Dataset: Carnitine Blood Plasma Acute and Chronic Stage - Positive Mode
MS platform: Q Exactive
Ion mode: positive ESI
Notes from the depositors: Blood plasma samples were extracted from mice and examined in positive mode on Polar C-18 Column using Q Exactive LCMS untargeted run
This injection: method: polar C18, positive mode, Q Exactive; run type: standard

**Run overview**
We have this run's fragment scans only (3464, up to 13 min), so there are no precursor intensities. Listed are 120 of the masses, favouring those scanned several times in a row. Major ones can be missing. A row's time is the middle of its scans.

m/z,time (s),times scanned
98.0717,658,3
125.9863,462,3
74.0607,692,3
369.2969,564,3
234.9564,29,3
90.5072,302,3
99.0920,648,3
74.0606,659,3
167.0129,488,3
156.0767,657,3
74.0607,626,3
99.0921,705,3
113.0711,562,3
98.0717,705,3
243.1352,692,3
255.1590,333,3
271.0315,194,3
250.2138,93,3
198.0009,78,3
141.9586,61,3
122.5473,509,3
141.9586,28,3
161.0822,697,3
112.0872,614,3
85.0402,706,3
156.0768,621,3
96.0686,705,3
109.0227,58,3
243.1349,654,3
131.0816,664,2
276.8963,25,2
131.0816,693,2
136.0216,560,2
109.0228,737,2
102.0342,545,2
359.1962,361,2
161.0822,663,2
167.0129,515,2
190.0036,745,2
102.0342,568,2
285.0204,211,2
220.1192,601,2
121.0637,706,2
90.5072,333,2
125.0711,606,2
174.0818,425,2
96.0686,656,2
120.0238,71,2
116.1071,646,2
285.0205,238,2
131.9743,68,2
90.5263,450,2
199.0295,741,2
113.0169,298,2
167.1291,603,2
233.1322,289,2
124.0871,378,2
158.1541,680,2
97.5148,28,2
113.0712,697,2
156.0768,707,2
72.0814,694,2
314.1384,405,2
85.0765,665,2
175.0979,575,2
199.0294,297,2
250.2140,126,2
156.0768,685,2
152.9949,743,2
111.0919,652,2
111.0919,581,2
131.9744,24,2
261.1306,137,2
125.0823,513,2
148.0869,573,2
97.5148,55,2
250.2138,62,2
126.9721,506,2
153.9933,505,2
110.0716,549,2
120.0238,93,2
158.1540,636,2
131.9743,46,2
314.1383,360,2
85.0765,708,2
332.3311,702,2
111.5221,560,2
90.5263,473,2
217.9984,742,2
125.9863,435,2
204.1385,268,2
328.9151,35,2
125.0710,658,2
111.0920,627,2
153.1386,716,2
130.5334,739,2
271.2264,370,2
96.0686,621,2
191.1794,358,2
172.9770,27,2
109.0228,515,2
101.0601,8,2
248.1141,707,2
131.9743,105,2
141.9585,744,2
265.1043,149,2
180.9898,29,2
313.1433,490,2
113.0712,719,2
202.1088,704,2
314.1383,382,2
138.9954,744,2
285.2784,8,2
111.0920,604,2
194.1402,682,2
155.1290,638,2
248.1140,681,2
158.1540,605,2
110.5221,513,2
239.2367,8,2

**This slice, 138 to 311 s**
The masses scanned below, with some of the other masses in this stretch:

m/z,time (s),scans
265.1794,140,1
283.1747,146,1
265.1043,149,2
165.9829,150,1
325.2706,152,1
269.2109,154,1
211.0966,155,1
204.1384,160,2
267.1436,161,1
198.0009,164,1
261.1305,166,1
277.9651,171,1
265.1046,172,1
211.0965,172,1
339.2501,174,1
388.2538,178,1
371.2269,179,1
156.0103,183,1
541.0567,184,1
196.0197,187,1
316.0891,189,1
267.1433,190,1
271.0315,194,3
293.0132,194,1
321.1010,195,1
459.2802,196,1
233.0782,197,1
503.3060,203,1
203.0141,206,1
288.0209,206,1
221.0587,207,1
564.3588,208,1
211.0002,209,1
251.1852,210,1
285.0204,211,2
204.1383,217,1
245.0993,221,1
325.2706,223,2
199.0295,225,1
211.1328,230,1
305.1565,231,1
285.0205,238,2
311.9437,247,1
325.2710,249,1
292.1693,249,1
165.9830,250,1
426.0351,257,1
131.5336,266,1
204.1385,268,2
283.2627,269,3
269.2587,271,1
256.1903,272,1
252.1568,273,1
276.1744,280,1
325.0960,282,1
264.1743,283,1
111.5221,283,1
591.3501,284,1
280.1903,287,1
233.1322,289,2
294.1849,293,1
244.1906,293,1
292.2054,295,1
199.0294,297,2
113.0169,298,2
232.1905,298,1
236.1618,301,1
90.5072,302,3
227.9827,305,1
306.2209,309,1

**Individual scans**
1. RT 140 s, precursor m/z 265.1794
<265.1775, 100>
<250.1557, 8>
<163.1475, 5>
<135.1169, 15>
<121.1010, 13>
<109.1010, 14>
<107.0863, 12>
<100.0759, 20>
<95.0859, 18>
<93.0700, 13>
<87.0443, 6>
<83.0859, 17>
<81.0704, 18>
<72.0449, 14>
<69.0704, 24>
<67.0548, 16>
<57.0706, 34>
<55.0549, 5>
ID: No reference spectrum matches. No formula scored well. Small ions: 135.1169 C10H15+, 121.1010 C9H13+, 109.1010 C8H13+, 100.0759 C5H10NO+, 95.0859 C7H11+, 93.0700 C7H9+, 87.0443 C4H7O2+, 83.0859 C6H11+, 81.0704 C6H9+, 72.0449 C3H6NO+, 69.0704 C5H9+, 67.0548 C5H7+, 57.0706 C4H9+, 55.0549 C4H7+.

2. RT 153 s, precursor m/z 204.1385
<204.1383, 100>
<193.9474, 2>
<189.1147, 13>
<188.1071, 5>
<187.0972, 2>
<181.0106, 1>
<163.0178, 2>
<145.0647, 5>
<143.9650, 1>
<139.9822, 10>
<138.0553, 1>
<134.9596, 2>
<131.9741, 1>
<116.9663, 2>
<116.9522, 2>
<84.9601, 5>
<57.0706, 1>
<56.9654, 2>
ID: The ion is C13H18NO+.

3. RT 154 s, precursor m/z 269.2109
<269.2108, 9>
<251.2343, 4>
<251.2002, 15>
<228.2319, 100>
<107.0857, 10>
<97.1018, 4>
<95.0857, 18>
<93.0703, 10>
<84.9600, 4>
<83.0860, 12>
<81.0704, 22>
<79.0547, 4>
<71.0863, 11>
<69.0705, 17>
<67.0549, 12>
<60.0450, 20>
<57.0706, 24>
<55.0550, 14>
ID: Tentative composition C16H29O3+.
Peak assignments:
  269.2108: C16H29O3+ precursor
  251.2002: C16H27O2+
  107.0857: C8H11+
  95.0857: C7H11+
  93.0703: C7H9+
  83.0860: C6H11+
  81.0704: C6H9+
  71.0863: C5H11+
  69.0705: C5H9+
  67.0549: C5H7+
  57.0706: C4H9+
  55.0550: C4H7+

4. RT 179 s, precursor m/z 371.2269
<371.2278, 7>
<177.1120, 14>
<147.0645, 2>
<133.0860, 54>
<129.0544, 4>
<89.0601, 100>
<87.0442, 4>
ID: C16H34O9, seen as [M+H]+; assigned to Octaethylene glycol, OCCOCCOCCOCCOCCOCCOCCOCCO. Class: Organooxygen compounds.
Peak assignments:
  371.2278: C16H35O9+ precursor
  177.1120: C8H17O4+ from *CCOCCOCCOCCO
  133.0860: C6H13O3+ from *CCOCCOCCO
  129.0544: C6H9O3+
  89.0601: C4H9O2+ from *CCOCCO
  87.0442: C4H7O2+
Chance of each structure for C16H34O9 [M+H]+:
  Octaethylene glycol, OCCOCCOCCOCCOCCOCCOCCOCCO: 0.92
  not listed: 0.08

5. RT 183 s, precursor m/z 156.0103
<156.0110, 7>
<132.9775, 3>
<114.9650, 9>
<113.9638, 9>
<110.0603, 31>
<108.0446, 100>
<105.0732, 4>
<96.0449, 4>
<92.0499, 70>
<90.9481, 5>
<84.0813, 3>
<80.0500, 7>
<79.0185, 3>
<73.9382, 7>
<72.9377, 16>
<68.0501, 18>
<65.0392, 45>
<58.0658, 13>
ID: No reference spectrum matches. No formula scored well. Small ions: 108.0446 C6H6NO+, 92.0499 C6H6N+, 80.0500 C5H6N+, 68.0501 C4H6N+, 65.0392 C5H5+.

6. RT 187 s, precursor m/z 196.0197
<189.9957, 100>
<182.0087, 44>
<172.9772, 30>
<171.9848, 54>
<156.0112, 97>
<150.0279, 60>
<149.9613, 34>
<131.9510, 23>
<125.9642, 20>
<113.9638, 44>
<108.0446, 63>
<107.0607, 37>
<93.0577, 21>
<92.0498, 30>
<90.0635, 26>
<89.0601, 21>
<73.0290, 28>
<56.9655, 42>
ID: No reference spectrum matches. No formula scored well. Small ions: 108.0446 C6H6NO+, 92.0498 C6H6N+.

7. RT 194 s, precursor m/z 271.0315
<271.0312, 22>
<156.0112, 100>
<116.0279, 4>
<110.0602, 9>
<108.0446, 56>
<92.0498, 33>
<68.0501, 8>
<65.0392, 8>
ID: C9H10N4O2S2, seen as [M+H]+. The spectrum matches sulfamethizole, Cc1nnc(NS(=O)(=O)c2ccc(N)cc2)s1 (MSI level 2). Class: Benzenoids / Benzene and substituted derivatives.
Peak assignments:
  271.0312: C9H11N4O2S2+ precursor
  156.0112: C6H6NO2S+ from *S(=O)(=O)c1ccc(N)cc1
  116.0279: C3H6N3S+
  110.0602: C6H8NO+
  108.0446: C6H6NO+
  92.0498: C6H6N+ from *c1ccc(N)cc1
  68.0501: C4H6N+
  65.0392: C5H5+

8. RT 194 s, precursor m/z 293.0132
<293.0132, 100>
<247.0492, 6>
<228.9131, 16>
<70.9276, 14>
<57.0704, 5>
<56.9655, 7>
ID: Comes out with scan 7, and the two masses fit one molecule, C9H10N4O2S2, as [M+H]+ there and [M+Na]+ here. That would make the ion C9H10N4NaO2S2+.

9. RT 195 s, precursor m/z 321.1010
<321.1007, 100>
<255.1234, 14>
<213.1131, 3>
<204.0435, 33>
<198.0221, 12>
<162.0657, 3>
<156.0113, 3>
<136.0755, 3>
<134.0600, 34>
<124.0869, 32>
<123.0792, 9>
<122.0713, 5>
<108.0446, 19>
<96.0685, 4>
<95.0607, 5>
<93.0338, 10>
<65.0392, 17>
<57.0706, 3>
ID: Neutral formula C14H16N4O3S ([M+H]+); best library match N4-Acetylsulfamethazine, SMILES CC(=O)Nc1ccc(S(=O)(=O)Nc2nc(C)cc(C)n2)cc1.
Peak assignments:
  321.1007: C14H17N4O3S+ precursor
  255.1234: C14H15N4O+
  213.1131: C12H13N4+
  204.0435: C6H10N3O3S+
  198.0221: C8H8NO3S+ from *S(=O)(=O)c1ccc(NC(C)=O)cc1
  162.0657: C8H8N3O+
  156.0113: C6H6NO2S+
  136.0755: C8H10NO+ from *c1ccc(NC(C)=O)cc1
  134.0600: C8H8NO+ from *c1ccc(NC(C)=O)cc1
  124.0869: C6H10N3+ from *Nc1nc(C)cc(C)n1
  123.0792: C6H9N3+•
  122.0713: C6H8N3+ from *Nc1nc(C)cc(C)n1
  108.0446: C6H6NO+
  95.0607: C5H7N2+
  93.0338: C6H5O+
  65.0392: C5H5+

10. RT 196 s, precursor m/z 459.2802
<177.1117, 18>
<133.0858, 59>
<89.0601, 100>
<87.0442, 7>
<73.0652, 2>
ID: C20H42O11, seen as [M+H]+; assigned to decaethylene glycol, OCCOCCOCCOCCOCCOCCOCCOCCOCCOCCO. Class: Organooxygen compounds.
Peak assignments:
  177.1117: C8H17O4+ from *CCOCCOCCOCCO
  133.0858: C6H13O3+ from *CCOCCOCCO
  89.0601: C4H9O2+ from *CCOCCO
  87.0442: C4H7O2+
Chance of each structure for C20H42O11 [M+H]+:
  decaethylene glycol, OCCOCCOCCOCCOCCOCCOCCOCCOCCOCCO: 0.92
  not listed: 0.08

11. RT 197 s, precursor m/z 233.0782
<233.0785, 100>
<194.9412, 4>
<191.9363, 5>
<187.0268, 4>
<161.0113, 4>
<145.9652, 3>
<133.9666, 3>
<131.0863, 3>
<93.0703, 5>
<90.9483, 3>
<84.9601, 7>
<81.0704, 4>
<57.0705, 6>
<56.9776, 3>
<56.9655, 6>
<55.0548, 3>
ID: The ion is C11H14NaO4+. Another ion of the same compound would help confirm this.

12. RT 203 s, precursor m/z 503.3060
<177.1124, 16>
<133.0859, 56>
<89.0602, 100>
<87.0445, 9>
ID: C22H46O12, seen as [M+H]+; assigned to undecaethylene glycol, OCCOCCOCCOCCOCCOCCOCCOCCOCCOCCOCCO. Class: Organooxygen compounds.
Peak assignments:
  177.1124: C8H17O4+ from *CCOCCOCCOCCO
  133.0859: C6H13O3+ from *CCOCCOCCO
  89.0602: C4H9O2+ from *CCOCCO
  87.0445: C4H7O2+
Chance of each structure for C22H46O12 [M+H]+:
  undecaethylene glycol, OCCOCCOCCOCCOCCOCCOCCOCCOCCOCCOCCO: 0.95
  not listed: 0.05

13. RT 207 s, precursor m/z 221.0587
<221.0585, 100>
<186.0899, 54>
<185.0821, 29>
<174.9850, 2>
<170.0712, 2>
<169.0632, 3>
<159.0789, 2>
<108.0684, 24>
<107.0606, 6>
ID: C10H10ClN4+; most likely C10H9ClN4 as [M+H]+. No structure assigned.
Peak assignments:
  221.0585: C10H10ClN4+ precursor
  186.0899: C10H10N4+•
  185.0821: C10H9N4+
  108.0684: C6H8N2+•
  107.0606: C6H7N2+
Chance of each structure for C10H9ClN4 [M+H]+:
  4-N-(6-chloropyridazin-3-yl)benzene-1,4-diamine, Nc1ccc(Nc2ccc(Cl)nn2)cc1: 0.18
  4-N-(5-chloropyrimidin-2-yl)benzene-1,4-diamine, Nc1ccc(Nc2ncc(Cl)cn2)cc1: 0.04
  Nc1ccc(Nc2nccc(Cl)n2)cc1 (in silico): 0.03
  not listed: 0.75

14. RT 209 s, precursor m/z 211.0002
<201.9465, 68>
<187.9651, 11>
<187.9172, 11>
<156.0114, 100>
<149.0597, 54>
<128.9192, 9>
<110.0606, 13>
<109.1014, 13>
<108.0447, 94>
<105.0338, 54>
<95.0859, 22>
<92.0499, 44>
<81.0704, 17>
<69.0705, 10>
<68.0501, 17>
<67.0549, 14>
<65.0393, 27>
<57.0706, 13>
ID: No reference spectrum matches. No formula scored well.

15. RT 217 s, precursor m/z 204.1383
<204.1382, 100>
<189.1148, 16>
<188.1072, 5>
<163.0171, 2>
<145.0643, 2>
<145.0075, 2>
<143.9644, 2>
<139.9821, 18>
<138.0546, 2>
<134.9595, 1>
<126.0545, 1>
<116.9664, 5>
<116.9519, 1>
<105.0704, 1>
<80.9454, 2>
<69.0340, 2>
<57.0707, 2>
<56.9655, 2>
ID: The ion is C13H18NO+.

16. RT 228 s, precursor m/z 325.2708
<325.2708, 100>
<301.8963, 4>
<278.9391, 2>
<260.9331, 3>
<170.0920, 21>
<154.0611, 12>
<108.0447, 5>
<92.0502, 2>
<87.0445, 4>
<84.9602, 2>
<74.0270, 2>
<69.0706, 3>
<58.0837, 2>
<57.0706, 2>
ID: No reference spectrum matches. No formula scored well. Small ions: 108.0447 C6H6NO+, 92.0502 C6H6N+, 87.0445 C4H7O2+, 69.0706 C5H9+.

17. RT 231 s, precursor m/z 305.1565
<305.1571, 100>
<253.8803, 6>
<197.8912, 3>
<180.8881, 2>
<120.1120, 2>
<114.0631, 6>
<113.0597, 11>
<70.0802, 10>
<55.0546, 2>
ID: The ion is C12H26NaO7+. Another ion of the same compound would help confirm this.

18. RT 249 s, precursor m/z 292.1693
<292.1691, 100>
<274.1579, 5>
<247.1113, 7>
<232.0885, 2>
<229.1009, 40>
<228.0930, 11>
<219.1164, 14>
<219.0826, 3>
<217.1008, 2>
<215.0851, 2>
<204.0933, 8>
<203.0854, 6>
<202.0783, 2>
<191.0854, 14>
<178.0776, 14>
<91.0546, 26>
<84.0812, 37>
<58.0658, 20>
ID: C20H22NO+; most likely C20H21NO as [M+H]+. No structure assigned.
Peak assignments:
  292.1691: C20H22NO+ precursor
  247.1113: C18H15O+
  229.1009: C18H13+
  228.0930: C18H12+•
  219.1164: C17H15+
  217.1008: C17H13+
  215.0851: C17H11+
  204.0933: C16H12+•
  203.0854: C16H11+
  191.0854: C15H11+
  178.0776: C14H10+•
  91.0546: C7H7+
  84.0812: C5H10N+
  58.0658: C3H8N+
Chance of each structure for C20H21NO [M+H]+:
  CN(C)CCC=C1c2ccccc2C2OC2c2ccccc21: 0.24
  CN(C)CCC=C1c2ccccc2CC(=O)c2ccccc21 (in silico): 0.14
  not listed: 0.62

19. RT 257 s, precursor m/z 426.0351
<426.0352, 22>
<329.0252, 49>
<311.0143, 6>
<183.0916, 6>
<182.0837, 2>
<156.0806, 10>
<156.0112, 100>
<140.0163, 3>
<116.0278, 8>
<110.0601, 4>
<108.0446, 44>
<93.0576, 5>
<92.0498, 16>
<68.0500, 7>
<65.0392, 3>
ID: C15H16N5O4S3+; most likely C15H15N5O4S3 as [M+H]+. No structure assigned. Class: Benzene and substituted derivatives.
Peak assignments:
  426.0352: C15H16N5O4S3+ precursor
  329.0252: C10H11N5O4S2+•
  156.0806: C11H10N+
  156.0112: C6H6NO2S+
  116.0278: C3H6N3S+
  110.0601: C6H8NO+
  108.0446: C6H6NO+
  92.0498: C6H6N+
  68.0500: C4H6N+
Chance of each structure for C15H15N5O4S3 [M+H]+:
  Cc1nnc(NS(=O)(=O)c2ccc(NS(=O)(=O)c3ccc(N)cc3)cc2)s1 (in silico): 0.22
  not listed: 0.78

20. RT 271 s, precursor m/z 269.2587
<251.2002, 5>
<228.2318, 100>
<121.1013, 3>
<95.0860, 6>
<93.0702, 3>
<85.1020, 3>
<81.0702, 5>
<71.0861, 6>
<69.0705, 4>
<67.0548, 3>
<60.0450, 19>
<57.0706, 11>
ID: The ion is C16H33N2O+. Another ion of the same compound would help confirm this.
Peak assignments:
  228.2318: C14H30NO+
  95.0860: C7H11+
  81.0702: C6H9+
  71.0861: C5H11+
  60.0450: C2H6NO+
  57.0706: C4H9+

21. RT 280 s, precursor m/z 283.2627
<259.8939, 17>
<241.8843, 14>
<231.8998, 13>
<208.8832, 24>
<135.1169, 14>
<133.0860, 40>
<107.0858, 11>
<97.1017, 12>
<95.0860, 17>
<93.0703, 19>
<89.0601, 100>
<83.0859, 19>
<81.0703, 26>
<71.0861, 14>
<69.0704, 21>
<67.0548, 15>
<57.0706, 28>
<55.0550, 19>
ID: A weak lead: FA 18:1, C18H34O2, [M+H]+.
Peak assignments:
  135.1169: C10H15+
  107.0858: C8H11+
  97.1017: C7H13+
  95.0860: C7H11+
  93.0703: C7H9+
  83.0859: C6H11+
  81.0703: C6H9+
  71.0861: C5H11+
  69.0704: C5H9+
  67.0548: C5H7+
  57.0706: C4H9+
  55.0550: C4H7+

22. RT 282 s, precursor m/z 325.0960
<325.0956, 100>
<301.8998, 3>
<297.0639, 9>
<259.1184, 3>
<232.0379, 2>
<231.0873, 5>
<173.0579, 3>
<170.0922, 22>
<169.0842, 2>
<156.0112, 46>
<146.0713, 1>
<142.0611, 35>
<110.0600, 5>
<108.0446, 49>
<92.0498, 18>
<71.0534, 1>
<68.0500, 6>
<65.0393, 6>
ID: Level 3: related to the [M+H]+ ion of sulfacytine, CCn1ccc(NS(=O)(=O)c2ccc(N)cc2)nc1=O, with +CH2O (+30.0106 Da). Ion C13H17N4O4S+, neutral C13H16N4O4S. The link is tentative.
Peak assignments:
  325.0956: C13H17N4O4S+ precursor
  170.0922: C7H12N3O2+
  156.0112: C6H6NO2S+
  142.0611: C5H8N3O2+
  110.0600: C6H8NO+
  108.0446: C6H6NO+
  92.0498: C6H6N+
  68.0500: C4H6N+
  65.0393: C5H5+

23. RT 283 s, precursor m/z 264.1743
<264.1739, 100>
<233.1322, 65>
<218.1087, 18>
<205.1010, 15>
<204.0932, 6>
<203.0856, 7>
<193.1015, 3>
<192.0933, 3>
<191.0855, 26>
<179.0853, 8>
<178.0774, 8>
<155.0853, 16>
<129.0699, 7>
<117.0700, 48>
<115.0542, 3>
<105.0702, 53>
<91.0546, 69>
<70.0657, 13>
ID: C19H21N, seen as [M+H]+. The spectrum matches Nortriptyline, C(CCNC)=C1c2ccccc2CCc2ccccc21 (MSI level 2). Class: Dibenzocycloheptenes.
Peak assignments:
  264.1739: C19H22N+ precursor
  233.1322: C18H17+
  218.1087: C17H14+•
  205.1010: C16H13+ from *C=C1c2ccccc2CCc2ccccc21
  193.1015: C15H13+
  191.0855: C15H11+
  179.0853: C14H11+
  178.0774: C14H10+•
  155.0853: C12H11+
  129.0699: C10H9+
  117.0700: C9H9+
  115.0542: C9H7+
  105.0702: C8H9+
  91.0546: C7H7+ benzyl/tropylium
  70.0657: C4H8N+

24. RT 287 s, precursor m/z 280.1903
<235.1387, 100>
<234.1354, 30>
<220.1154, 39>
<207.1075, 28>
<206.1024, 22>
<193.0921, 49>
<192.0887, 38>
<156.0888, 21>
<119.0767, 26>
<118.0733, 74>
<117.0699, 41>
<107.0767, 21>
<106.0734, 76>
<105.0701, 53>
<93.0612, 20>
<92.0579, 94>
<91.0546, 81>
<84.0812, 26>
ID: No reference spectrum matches. No formula scored well. Small ions: 117.0699 C9H9+, 105.0701 C8H9+, 91.0546 C7H7+, 84.0812 C5H10N+.

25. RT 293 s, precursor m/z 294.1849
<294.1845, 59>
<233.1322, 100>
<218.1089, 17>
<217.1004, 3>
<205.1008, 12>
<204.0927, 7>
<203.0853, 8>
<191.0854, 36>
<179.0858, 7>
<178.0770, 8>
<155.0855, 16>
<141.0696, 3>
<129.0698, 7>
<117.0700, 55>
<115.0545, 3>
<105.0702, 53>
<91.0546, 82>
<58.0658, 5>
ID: The ion is C20H24NO+. Class: Dibenzocycloheptenes.
Peak assignments:
  294.1845: C20H24NO+ precursor
  233.1322: C18H17+
  218.1089: C17H14+•
  205.1008: C16H13+
  191.0854: C15H11+
  179.0858: C14H11+
  155.0855: C12H11+
  129.0698: C10H9+
  117.0700: C9H9+
  105.0702: C8H9+
  91.0546: C7H7+
  58.0658: C3H8N+

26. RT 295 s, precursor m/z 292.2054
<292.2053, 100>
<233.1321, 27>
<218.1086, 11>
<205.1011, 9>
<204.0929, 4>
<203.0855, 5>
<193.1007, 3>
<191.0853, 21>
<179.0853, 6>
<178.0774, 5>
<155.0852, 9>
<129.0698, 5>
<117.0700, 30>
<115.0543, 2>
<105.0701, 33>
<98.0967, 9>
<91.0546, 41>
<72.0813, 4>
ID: Level 3: related to the [M+H]+ ion of Nortriptyline, CNCCC=C1c2ccccc2CCc2ccccc21, with +C2H4 (+28.0313 Da). Likely C21H25N, observed as [M+H]+.
Peak assignments:
  292.2053: C21H26N+ precursor
  233.1321: C18H17+
  218.1086: C17H14+•
  205.1011: C16H13+
  204.0929: C16H12+•
  193.1007: C15H13+
  191.0853: C15H11+
  179.0853: C14H11+
  178.0774: C14H10+•
  155.0852: C12H11+
  129.0698: C10H9+
  117.0700: C9H9+
  115.0543: C9H7+
  105.0701: C8H9+
  98.0967: C6H12N+
  91.0546: C7H7+
  72.0813: C4H10N+

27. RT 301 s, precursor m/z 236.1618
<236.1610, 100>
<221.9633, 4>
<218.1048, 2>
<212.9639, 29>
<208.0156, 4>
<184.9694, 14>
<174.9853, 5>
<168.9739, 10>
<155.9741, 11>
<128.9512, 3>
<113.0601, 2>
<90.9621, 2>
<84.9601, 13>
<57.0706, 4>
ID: The ion is C12H23NNaO2+. Another ion of the same compound would help confirm this.

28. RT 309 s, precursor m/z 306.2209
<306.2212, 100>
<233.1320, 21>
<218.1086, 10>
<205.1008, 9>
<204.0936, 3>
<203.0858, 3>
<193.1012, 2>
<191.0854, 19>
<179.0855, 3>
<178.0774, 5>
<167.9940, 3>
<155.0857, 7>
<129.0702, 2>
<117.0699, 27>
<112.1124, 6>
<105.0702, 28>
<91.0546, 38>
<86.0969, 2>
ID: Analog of Nortriptyline (CNCCC=C1c2ccccc2CCc2ccccc21); mass difference +42.0470, +C3H6. So [M+H]+ of C22H27N.
Peak assignments:
  306.2212: C22H28N+ precursor
  233.1320: C18H17+
  218.1086: C17H14+•
  205.1008: C16H13+
  193.1012: C15H13+
  191.0854: C15H11+
  179.0855: C14H11+
  178.0774: C14H10+•
  155.0857: C12H11+
  129.0702: C10H9+
  117.0699: C9H9+
  112.1124: C7H14N+
  105.0702: C8H9+
  91.0546: C7H7+
  86.0969: C5H12N+

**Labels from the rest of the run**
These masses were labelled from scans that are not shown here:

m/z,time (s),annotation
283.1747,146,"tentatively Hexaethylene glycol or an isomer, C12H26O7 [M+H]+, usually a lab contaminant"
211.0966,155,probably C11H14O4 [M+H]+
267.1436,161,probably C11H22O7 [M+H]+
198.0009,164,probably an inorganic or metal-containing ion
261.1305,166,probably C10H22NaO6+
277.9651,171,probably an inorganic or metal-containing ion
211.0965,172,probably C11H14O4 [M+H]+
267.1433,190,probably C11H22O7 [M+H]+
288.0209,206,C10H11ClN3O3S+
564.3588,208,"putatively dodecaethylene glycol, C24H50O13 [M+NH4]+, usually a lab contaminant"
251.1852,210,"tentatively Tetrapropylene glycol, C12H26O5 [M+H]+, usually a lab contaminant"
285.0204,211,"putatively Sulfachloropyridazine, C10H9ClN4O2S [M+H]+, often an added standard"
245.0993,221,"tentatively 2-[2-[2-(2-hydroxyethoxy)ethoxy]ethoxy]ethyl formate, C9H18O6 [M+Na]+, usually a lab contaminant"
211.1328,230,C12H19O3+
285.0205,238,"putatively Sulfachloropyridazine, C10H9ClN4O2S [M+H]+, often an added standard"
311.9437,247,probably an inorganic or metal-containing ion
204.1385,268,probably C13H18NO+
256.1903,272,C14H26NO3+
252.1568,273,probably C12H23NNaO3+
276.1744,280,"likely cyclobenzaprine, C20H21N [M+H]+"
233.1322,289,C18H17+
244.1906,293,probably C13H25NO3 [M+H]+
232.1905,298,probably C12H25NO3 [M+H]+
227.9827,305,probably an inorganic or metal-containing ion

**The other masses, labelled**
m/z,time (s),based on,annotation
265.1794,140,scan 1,unknown
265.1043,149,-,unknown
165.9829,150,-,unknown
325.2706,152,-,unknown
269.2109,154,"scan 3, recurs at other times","tentatively C16H29O3+ (perhaps background, or a peak's tail)"
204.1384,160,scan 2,probably C13H18NO+
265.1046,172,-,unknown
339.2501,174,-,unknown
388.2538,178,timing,"probably [M+NH4]+ of the molecule that gives 371.2269 (Octaethylene glycol), usually a lab contaminant"
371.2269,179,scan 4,"Octaethylene glycol, C16H34O9 [M+H]+, usually a lab contaminant"
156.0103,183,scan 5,unknown
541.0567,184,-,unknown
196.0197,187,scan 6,unknown
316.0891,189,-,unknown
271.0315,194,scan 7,"putatively sulfamethizole, C9H10N4O2S2 [M+H]+, often an added standard"
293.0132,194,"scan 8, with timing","probably [M+Na]+ of the molecule that gives 271.0315 (putatively sulfamethizole), often an added standard"
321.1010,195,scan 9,"putatively N4-Acetylsulfamethazine, C14H16N4O3S [M+H]+"
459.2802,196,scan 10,"decaethylene glycol, C20H42O11 [M+H]+, usually a lab contaminant"
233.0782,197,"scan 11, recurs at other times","probably C11H14NaO4+ (perhaps background, or a peak's tail)"
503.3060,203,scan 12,"undecaethylene glycol, C22H46O12 [M+H]+, usually a lab contaminant"
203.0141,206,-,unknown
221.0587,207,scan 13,probably C10H9ClN4 [M+H]+
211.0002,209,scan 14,unknown
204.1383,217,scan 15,probably C13H18NO+
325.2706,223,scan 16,unknown
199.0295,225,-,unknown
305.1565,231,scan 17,probably C12H26NaO7+
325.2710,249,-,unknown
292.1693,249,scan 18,probably C20H21NO [M+H]+
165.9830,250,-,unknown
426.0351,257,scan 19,probably C15H15N5O4S3 [M+H]+
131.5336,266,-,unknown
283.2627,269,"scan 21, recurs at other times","tentatively FA 18:1, C18H34O2 [M+H]+ (perhaps background, or a peak's tail)"
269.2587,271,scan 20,probably C16H33N2O+
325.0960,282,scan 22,probably C13H16N4O4S [M+H]+
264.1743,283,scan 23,"putatively Nortriptyline, C19H21N [M+H]+"
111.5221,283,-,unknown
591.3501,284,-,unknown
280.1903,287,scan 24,unknown
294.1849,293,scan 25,C20H24NO+
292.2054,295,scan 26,probably C21H25N [M+H]+
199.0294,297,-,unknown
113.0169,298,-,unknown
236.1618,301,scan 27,probably C12H23NNaO2+
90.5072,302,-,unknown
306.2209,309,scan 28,probably C22H27N [M+H]+

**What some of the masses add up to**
- At 179 s, 2 masses probably come from one molecule, Octaethylene glycol (C16H34O9), usually a lab contaminant: 371.2269 [M+H]+ and 388.2538 [M+NH4]+.
- At 194 s, 2 masses probably come from one molecule, putatively sulfamethizole (C9H10N4O2S2), often an added standard: 271.0315 [M+H]+ and 293.0132 [M+Na]+.